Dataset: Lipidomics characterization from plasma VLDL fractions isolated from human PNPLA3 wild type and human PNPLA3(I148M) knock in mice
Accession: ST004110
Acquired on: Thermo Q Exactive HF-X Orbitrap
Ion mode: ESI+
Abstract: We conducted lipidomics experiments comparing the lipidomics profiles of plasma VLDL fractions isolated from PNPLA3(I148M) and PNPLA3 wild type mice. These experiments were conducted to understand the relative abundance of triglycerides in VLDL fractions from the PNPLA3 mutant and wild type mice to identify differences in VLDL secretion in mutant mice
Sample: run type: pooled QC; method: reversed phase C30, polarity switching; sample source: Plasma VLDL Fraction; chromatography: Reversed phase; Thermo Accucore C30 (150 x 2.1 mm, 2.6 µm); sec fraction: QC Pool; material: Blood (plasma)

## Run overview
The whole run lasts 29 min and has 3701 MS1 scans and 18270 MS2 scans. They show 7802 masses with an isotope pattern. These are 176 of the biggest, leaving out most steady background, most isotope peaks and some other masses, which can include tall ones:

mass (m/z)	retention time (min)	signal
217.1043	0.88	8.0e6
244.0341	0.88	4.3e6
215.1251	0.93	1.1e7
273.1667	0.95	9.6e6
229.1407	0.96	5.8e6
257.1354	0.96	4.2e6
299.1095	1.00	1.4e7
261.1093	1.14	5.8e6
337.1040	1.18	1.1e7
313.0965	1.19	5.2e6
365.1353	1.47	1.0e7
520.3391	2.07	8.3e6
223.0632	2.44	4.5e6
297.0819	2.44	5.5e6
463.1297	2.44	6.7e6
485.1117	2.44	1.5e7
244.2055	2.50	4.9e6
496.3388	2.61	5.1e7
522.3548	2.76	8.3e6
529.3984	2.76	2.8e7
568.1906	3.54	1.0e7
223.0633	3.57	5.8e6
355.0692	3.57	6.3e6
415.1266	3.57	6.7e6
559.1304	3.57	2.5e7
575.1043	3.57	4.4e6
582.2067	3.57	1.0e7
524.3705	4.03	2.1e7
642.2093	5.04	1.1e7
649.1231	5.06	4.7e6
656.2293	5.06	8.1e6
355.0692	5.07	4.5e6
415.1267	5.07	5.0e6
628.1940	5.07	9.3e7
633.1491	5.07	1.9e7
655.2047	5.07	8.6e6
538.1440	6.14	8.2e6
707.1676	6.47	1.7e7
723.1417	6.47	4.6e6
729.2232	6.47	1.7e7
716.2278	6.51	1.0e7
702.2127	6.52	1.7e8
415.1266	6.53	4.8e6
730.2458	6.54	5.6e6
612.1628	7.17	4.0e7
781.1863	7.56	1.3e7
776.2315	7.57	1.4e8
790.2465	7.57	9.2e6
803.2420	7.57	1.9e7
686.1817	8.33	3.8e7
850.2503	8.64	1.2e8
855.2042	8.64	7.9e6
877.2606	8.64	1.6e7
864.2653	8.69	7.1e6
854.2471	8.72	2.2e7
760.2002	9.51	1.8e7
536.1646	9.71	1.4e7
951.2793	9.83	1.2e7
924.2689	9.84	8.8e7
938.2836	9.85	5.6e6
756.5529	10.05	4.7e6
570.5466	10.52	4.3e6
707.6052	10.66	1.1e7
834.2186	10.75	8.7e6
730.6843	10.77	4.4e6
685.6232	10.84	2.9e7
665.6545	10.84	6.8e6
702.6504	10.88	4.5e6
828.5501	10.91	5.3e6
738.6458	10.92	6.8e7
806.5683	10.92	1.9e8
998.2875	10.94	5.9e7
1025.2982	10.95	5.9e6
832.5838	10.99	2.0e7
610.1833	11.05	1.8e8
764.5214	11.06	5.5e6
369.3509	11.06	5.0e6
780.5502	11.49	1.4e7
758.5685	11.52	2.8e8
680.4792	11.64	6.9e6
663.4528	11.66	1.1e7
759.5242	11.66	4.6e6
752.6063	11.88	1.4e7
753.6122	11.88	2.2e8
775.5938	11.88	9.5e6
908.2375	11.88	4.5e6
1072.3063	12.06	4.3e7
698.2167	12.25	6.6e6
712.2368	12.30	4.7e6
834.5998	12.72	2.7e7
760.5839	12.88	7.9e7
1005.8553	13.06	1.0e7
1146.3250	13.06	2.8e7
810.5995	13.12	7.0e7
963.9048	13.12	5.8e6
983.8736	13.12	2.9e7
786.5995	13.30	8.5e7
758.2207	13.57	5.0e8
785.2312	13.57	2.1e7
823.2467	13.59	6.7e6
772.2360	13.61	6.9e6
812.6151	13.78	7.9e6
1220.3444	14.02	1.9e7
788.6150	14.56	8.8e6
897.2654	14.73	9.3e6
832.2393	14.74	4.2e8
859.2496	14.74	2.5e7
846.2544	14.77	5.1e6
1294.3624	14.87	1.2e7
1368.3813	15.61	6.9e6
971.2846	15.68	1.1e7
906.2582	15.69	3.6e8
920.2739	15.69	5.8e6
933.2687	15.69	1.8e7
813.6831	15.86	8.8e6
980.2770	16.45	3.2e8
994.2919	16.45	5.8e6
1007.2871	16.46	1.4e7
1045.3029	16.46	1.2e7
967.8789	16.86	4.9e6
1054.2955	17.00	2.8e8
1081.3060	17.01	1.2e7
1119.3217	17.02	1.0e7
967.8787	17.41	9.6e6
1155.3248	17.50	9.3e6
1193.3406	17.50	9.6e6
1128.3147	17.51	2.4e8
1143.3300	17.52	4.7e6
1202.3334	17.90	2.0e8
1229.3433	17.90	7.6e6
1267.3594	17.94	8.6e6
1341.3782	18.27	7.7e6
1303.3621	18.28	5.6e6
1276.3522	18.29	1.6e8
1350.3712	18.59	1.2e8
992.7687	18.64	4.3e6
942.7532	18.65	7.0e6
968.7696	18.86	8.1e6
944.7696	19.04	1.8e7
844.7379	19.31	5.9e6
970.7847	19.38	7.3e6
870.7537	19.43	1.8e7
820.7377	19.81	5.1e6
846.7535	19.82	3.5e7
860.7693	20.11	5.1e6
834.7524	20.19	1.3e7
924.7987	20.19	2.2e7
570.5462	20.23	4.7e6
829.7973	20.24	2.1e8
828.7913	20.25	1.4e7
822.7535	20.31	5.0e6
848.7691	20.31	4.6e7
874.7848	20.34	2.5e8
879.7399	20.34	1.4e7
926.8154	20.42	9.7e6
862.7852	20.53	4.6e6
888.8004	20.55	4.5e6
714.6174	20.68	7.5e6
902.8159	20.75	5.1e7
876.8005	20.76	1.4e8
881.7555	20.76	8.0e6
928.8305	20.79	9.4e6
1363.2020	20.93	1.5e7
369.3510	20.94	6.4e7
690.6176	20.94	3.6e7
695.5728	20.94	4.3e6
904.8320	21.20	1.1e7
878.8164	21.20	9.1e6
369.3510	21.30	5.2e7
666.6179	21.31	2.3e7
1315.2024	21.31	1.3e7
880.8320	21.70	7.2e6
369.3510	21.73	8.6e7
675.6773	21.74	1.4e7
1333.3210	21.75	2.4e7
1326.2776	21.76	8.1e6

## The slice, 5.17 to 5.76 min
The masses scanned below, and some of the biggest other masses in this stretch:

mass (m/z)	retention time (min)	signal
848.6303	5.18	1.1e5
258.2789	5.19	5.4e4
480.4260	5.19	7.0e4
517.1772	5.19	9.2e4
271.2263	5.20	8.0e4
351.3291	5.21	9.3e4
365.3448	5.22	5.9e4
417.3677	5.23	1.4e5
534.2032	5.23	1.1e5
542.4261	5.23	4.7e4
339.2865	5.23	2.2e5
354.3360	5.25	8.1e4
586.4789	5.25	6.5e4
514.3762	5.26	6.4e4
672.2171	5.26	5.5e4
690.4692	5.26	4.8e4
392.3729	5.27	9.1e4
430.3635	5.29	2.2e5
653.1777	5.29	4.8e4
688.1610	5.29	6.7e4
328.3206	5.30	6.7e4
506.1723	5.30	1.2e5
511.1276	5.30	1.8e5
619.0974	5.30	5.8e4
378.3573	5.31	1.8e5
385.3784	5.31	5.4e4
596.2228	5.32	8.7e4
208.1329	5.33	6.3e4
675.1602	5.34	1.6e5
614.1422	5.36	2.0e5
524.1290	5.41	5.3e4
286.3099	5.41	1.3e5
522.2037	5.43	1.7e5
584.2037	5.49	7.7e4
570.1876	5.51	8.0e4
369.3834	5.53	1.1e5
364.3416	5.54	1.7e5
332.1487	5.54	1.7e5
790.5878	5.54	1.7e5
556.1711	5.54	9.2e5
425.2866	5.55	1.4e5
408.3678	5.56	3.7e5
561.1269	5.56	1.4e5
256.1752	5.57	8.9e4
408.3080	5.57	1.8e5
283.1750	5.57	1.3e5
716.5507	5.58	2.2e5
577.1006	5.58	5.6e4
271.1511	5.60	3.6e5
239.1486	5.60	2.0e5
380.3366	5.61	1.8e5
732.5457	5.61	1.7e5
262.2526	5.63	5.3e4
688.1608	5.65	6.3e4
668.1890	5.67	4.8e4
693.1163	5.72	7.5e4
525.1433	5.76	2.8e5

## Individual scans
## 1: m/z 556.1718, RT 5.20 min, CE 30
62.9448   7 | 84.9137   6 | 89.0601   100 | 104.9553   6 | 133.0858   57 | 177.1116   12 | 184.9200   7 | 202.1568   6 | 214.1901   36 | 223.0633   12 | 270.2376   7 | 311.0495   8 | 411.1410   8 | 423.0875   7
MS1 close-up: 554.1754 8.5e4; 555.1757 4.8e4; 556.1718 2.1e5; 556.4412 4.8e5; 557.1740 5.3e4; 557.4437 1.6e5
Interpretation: Low-mass fragments fit 133.0858 C6H13O3+, 89.0601 C4H9O2+. Possible markers: 133.0858 (polyethylene glycol unit), 89.0601 (polyethylene glycol unit). The spectrum may be mixed.

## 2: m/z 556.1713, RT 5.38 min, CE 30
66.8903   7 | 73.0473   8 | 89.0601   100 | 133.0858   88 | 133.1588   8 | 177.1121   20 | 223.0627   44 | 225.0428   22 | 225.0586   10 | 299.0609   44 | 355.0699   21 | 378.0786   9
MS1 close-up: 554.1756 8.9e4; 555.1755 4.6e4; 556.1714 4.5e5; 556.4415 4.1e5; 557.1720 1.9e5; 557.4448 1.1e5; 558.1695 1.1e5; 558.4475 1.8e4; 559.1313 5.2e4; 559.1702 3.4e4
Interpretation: Low-mass fragments fit 133.0858 C6H13O3+, 89.0601 C4H9O2+. Possible markers: 133.0858 (polyethylene glycol unit), 89.0601 (polyethylene glycol unit).

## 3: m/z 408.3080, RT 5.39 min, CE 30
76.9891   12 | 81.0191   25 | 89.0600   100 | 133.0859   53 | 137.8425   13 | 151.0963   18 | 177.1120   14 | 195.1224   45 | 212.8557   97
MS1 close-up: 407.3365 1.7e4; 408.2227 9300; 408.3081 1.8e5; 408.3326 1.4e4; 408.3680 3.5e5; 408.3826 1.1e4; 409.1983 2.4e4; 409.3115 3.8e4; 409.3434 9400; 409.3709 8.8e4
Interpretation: Low-mass fragments fit 133.0859 C6H13O3+, 89.0600 C4H9O2+. Possible markers: 133.0859 (polyethylene glycol unit), 89.0600 (polyethylene glycol unit). The spectrum may be mixed.

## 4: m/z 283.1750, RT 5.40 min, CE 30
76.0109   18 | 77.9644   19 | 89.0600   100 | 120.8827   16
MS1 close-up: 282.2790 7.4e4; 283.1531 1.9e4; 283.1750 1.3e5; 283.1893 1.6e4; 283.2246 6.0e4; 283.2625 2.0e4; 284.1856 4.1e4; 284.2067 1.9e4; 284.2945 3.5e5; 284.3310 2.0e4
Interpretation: Best ion formula, uncertain: C12H27O7+. May be an in-source fragment. Estimated probability 0.89. The spectrum may be mixed.
Annotated peaks: 89.0600 C4H9O2+

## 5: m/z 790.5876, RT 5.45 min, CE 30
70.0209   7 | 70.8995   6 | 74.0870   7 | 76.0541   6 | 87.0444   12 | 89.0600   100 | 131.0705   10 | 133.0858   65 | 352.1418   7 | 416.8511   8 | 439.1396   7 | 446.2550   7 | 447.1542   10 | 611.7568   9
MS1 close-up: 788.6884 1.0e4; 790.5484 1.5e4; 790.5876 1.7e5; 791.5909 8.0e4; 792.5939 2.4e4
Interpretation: Best ion formula, uncertain: C39H84NO14+. The call may need more than this one scan. Estimated probability 0.76.
Annotated peaks: 87.0444 C4H7O2+ | 89.0600 C4H9O2+ | 131.0705 C6H11O3+ | 133.0858 C6H13O3+
Chance of each structure for C39H80O14 [M+NH4]+: CCCCCCCCCCCCCOCCOCCOCCOCCOCCOCCOCCOCCOCCOCCOCCOCCOCCO: 0.19 | CC(C)CCCCCCCCCCOCCOCCOCCOCCOCCOCCOCCOCCOCCOCCOCCOCCOCCO: 0.03 | something else: 0.78

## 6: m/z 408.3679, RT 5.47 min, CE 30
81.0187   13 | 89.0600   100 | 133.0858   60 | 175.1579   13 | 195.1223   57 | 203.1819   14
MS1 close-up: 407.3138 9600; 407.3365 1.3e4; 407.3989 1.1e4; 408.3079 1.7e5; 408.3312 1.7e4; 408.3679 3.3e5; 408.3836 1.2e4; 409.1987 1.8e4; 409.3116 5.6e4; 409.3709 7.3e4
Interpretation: Tentatively 2-[2-[2-(2-tetradecoxyethoxy)ethoxy]ethoxy]ethanol, CCCCCCCCCCCCCCOCCOCCOCCOCCO or a related isomer (C22H46O5, [M+NH4]+). Estimated probability 0.51.
Annotated peaks: 195.1223 C8H19O5+
Chance of each structure for C22H46O5 [M+NH4]+: 2-[2-[2-(2-tetradecoxyethoxy)ethoxy]ethoxy]ethanol, CCCCCCCCCCCCCCOCCOCCOCCOCCO: 0.37 | something else: 0.63

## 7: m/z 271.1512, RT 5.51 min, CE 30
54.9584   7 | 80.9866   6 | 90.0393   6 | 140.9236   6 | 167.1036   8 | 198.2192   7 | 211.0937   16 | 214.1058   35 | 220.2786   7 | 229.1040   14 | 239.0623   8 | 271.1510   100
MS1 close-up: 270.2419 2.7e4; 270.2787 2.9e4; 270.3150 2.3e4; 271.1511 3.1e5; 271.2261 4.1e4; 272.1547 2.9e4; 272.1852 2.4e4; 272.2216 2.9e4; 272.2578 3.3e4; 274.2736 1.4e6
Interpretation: Precursor loses C3H6 to 229.1040.

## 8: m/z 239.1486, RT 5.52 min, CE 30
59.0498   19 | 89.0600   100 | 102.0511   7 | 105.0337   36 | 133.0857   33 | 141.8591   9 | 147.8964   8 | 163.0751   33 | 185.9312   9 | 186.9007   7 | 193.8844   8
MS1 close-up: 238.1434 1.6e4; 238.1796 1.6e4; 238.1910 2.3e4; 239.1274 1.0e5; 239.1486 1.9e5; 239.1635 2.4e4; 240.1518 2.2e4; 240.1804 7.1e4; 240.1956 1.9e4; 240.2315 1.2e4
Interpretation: C10H23O6+; most likely C10H22O6 as [M+H]+. No structure assigned. Estimated probability 0.97. Class: Organooxygen compounds.
Annotated peaks: 59.0498 C3H7O+ | 89.0600 C4H9O2+ | 105.0337 C7H5O+ | 133.0857 C6H13O3+

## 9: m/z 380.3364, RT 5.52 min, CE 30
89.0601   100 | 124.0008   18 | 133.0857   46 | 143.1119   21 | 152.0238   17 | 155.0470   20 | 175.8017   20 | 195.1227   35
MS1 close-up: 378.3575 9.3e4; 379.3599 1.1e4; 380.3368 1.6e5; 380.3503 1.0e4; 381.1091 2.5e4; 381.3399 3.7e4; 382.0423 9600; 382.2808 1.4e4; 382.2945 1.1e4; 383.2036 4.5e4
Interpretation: Tentatively 3,6,9,12-Tetraoxatetracosan-1-ol, CCCCCCCCCCCCOCCOCCOCCOCCO or a related isomer (C20H42O5, [M+NH4]+). Estimated probability 0.65.
Annotated peaks: 195.1227 C8H19O5+

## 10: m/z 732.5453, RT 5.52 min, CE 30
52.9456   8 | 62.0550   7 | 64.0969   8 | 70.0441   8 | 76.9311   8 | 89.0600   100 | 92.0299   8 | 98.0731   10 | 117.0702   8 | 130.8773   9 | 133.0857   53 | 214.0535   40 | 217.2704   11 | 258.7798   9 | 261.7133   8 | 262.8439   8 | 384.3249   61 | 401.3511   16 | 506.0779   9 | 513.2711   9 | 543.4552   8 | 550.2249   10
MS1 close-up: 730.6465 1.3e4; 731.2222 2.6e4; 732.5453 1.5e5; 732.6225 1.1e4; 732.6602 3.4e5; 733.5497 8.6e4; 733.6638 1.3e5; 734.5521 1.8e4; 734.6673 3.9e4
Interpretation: C36H78NO13+; most likely C36H74O13 as [M+NH4]+. No structure assigned. Estimated probability 0.74. The spectrum may be mixed.
Annotated peaks: 89.0600 C4H9O2+ | 117.0702 C9H9+ | 133.0857 C6H13O3+
Chance of each structure for C36H74O13 [M+NH4]+: CCCCCCCCCCCCOCCOCCOCCOCCOCCOCCOCCOCCOCCOCCOCCOCCO: 0.38 | CCCCCCCOCCOCCOCCOCCOCCOCCOCCOCCOCCOCCOCCOCCOCCCCC: 0.05 | CCCCCCOCCOCCOCCOCCOCCOCCOCCOCCOCCOCCOCCOCCOCCCCCC: 0.04 | CCCCCCCCOCCOCCOCCOCCOCCOCCOCCOCCOCCOCCOCCOCCOCCCC: 0.04 | something else: 0.49

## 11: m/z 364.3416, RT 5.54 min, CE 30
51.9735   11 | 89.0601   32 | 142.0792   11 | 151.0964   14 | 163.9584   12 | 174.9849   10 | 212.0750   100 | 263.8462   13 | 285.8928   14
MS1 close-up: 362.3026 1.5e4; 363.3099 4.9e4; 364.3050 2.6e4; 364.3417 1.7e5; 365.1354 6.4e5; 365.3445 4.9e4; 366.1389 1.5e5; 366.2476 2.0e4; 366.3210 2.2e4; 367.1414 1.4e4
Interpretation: Low-mass fragments fit 151.0964 C6H15O4+, 89.0601 C4H9O2+. Possible markers: 89.0601 (polyethylene glycol unit).

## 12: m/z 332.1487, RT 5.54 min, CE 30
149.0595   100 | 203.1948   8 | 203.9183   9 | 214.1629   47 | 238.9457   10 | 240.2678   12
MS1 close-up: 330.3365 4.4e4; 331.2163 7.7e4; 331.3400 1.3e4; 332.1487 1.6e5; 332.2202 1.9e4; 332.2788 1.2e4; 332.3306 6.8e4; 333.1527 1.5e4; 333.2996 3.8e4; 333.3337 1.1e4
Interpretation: Best ion formula, uncertain: C18H22NO5+. Estimated probability 0.59.
Annotated peaks: 149.0595 C9H9O2+

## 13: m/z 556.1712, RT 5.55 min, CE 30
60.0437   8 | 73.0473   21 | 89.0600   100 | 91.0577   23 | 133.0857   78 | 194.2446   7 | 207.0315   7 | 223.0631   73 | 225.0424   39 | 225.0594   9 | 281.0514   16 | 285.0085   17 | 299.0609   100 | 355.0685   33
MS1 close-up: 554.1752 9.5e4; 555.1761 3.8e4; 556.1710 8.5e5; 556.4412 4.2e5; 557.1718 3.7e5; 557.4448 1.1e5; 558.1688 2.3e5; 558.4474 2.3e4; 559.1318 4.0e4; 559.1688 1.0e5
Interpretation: Low-mass fragments fit 133.0857 C6H13O3+, 89.0600 C4H9O2+. Possible markers: 133.0857 (polyethylene glycol unit), 89.0600 (polyethylene glycol unit).

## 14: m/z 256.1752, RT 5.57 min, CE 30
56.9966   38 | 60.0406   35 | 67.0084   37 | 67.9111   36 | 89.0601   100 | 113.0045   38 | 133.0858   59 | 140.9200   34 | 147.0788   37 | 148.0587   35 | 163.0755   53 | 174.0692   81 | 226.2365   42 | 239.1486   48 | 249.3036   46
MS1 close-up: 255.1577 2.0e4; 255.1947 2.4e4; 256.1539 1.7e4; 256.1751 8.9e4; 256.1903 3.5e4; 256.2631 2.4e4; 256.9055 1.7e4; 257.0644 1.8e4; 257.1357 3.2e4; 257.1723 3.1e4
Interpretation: Composition C10H26NO6+; not identified further. This ion alone may not settle the call. Much of the strong signal is not assigned to this ion. The spectrum may be mixed.

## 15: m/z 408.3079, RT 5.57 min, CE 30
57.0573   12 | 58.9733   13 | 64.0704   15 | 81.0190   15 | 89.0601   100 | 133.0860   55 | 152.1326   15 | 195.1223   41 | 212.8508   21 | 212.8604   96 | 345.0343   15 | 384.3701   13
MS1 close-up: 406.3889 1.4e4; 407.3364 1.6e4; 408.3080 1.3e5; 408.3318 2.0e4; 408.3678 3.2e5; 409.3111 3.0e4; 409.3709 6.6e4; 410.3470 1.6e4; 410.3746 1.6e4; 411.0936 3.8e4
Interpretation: Low-mass fragments fit 133.0860 C6H13O3+, 89.0601 C4H9O2+. Possible markers: 133.0860 (polyethylene glycol unit), 89.0601 (polyethylene glycol unit). The spectrum may be mixed.

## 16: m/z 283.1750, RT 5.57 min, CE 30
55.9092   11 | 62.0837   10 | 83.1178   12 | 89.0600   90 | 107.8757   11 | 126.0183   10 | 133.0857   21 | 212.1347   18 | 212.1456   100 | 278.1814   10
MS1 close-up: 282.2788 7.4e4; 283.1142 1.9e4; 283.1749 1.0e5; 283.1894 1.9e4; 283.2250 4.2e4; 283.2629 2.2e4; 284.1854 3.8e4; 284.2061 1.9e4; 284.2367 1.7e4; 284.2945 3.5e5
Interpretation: Best ion formula, uncertain: C12H27O7+. May be an in-source fragment. Much of the strong signal is not assigned to this ion. The spectrum may be mixed.

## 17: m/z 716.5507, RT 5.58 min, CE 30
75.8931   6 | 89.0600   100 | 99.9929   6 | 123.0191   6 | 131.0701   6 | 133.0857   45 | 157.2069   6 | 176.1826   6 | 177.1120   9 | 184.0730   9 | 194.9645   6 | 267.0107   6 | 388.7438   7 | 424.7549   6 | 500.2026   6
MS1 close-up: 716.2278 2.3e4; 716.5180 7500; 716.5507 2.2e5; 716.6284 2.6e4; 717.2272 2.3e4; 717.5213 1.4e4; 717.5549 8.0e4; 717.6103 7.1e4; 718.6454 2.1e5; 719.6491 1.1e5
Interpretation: Tentatively CCCCCCCCCCCCCCOCCOCCOCCOCCOCCOCCOCCOCCOCCOCCOCCO or a related isomer (C36H74O12, [M+NH4]+). Estimated probability 0.51. Class: Organooxygen compounds.
Annotated peaks: 89.0600 C4H9O2+ | 131.0701 C6H11O3+ | 133.0857 C6H13O3+ | 177.1120 C8H17O4+
Chance of each structure for C36H74O12 [M+NH4]+: CCCCCCCCCCCCCCOCCOCCOCCOCCOCCOCCOCCOCCOCCOCCOCCO: 0.36 | something else: 0.64

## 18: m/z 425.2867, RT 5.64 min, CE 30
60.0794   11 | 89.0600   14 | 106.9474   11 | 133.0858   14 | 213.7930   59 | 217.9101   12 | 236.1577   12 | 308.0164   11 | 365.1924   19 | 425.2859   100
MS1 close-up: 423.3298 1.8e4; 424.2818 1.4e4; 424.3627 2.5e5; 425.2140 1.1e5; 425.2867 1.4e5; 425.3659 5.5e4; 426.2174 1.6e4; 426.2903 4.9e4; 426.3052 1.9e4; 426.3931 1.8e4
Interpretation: Best ion formula, uncertain: C22H42NaO6+. The spectrum may be mixed.

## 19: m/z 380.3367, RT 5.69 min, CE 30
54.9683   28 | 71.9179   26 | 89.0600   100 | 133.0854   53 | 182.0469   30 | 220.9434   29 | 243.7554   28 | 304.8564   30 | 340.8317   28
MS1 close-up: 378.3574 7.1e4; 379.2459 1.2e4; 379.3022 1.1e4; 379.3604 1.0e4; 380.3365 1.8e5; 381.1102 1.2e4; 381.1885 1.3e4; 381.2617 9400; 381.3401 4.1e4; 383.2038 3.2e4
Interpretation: Tentatively 3,6,9,12-Tetraoxatetracosan-1-ol, CCCCCCCCCCCCOCCOCCOCCOCCO or a related isomer (C20H42O5, [M+NH4]+). Much of the strong signal is not assigned to this ion.

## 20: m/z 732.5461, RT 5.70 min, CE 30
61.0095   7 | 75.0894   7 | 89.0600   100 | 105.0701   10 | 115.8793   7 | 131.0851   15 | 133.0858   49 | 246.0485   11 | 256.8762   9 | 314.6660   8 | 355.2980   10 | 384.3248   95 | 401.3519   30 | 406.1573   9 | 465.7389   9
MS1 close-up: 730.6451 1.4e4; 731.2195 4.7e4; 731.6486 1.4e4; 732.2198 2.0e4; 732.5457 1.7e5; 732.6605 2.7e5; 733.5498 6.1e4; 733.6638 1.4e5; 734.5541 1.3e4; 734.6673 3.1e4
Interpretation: Best ion formula, uncertain: C36H78NO13+. This scan alone may not settle the call. Estimated probability 0.73. The spectrum may be mixed.
Annotated peaks: 89.0600 C4H9O2+ | 105.0701 C8H9+ | 131.0851 C10H11+ | 133.0858 C6H13O3+
Chance of each structure for C36H74O13 [M+NH4]+: CCCCCCCCCCCCOCCOCCOCCOCCOCCOCCOCCOCCOCCOCCOCCOCCO: 0.24 | CCCCCCCOCCOCCOCCOCCOCCOCCOCCOCCOCCOCCOCCOCCOCCCCC: 0.03 | CCCCCCOCCOCCOCCOCCOCCOCCOCCOCCOCCOCCOCCOCCOCCCCCC: 0.03 | CCCCCCCCOCCOCCOCCOCCOCCOCCOCCOCCOCCOCCOCCOCCOCCCC: 0.03 | something else: 0.67

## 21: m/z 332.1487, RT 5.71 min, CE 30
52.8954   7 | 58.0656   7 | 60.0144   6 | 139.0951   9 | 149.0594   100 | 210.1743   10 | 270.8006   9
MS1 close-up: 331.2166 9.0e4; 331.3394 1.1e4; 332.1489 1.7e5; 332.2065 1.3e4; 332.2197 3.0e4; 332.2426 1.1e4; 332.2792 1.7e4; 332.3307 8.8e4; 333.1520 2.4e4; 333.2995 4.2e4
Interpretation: Best ion formula, uncertain: C18H22NO5+. Estimated probability 0.65.
Annotated peaks: 58.0656 C3H8N+ | 149.0594 C9H9O2+

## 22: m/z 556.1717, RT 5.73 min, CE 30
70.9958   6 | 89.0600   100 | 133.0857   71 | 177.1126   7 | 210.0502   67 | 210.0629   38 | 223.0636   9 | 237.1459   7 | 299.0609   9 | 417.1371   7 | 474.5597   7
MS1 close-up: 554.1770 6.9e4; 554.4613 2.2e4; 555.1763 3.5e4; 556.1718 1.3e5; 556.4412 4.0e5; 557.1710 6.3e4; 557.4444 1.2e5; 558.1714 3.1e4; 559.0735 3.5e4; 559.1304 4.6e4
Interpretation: Low-mass fragments fit 133.0857 C6H13O3+, 89.0600 C4H9O2+. Possible markers: 133.0857 (polyethylene glycol unit), 89.0600 (polyethylene glycol unit). The spectrum may be mixed.

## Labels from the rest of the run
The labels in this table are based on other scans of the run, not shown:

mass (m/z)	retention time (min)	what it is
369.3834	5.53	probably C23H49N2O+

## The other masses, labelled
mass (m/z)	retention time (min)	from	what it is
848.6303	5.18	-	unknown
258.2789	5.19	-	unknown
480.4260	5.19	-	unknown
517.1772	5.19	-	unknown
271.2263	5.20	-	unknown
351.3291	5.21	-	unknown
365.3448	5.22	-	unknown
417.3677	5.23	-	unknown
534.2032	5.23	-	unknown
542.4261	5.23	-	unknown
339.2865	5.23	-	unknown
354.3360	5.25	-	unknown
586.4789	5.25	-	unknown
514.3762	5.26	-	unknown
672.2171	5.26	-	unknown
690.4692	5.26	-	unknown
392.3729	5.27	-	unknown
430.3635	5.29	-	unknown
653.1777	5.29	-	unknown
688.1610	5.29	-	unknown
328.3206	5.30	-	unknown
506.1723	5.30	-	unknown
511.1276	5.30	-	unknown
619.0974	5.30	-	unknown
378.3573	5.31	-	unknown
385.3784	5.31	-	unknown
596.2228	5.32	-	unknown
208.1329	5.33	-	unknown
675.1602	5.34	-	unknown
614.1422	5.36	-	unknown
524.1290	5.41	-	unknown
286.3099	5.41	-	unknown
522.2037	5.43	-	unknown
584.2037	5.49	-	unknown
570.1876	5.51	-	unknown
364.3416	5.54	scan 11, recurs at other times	unknown (perhaps background, or a peak's tail)
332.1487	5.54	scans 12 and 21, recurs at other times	tentatively C18H22NO5+ (perhaps background, or a peak's tail)
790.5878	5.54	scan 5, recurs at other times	tentatively C39H84NO14+ (perhaps background, or a peak's tail)
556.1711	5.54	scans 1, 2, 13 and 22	unknown
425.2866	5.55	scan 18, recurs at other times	tentatively C22H42NaO6+ (the spectrum may be mixed) (perhaps background, or a peak's tail)
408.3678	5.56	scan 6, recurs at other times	tentatively 2-[2-[2-(2-tetradecoxyethoxy)ethoxy]ethoxy]ethanol or an isomer, C22H46O5 [M+NH4]+, usually a lab contaminant (perhaps background, or a peak's tail)
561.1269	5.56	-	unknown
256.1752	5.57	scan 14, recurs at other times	probably C10H26NO6+ (the spectrum may be mixed) (perhaps background, or a peak's tail)
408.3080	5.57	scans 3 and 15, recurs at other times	unknown (perhaps background, or a peak's tail)
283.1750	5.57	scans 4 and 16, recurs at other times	tentatively C12H27O7+ (the spectrum may be mixed) (perhaps background, or a peak's tail)
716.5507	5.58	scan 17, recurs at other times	tentatively CCCCCCCCCCCCCCOCCOCCOCCOCCOCCOCCOCCOCCOCCOCCOCCO or an isomer, C36H74O12 [M+NH4]+, usually a lab contaminant (perhaps background, or a peak's tail)
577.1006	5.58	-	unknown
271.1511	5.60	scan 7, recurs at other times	unknown (perhaps background, or a peak's tail)
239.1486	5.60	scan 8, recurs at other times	probably C10H22O6 [M+H]+ (perhaps background, or a peak's tail)
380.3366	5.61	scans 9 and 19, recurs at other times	tentatively 3,6,9,12-Tetraoxatetracosan-1-ol or an isomer, C20H42O5 [M+NH4]+, usually a lab contaminant (perhaps background, or a peak's tail)
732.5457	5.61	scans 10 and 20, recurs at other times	probably C36H74O13 [M+NH4]+ (the spectrum may be mixed) (perhaps background, or a peak's tail)
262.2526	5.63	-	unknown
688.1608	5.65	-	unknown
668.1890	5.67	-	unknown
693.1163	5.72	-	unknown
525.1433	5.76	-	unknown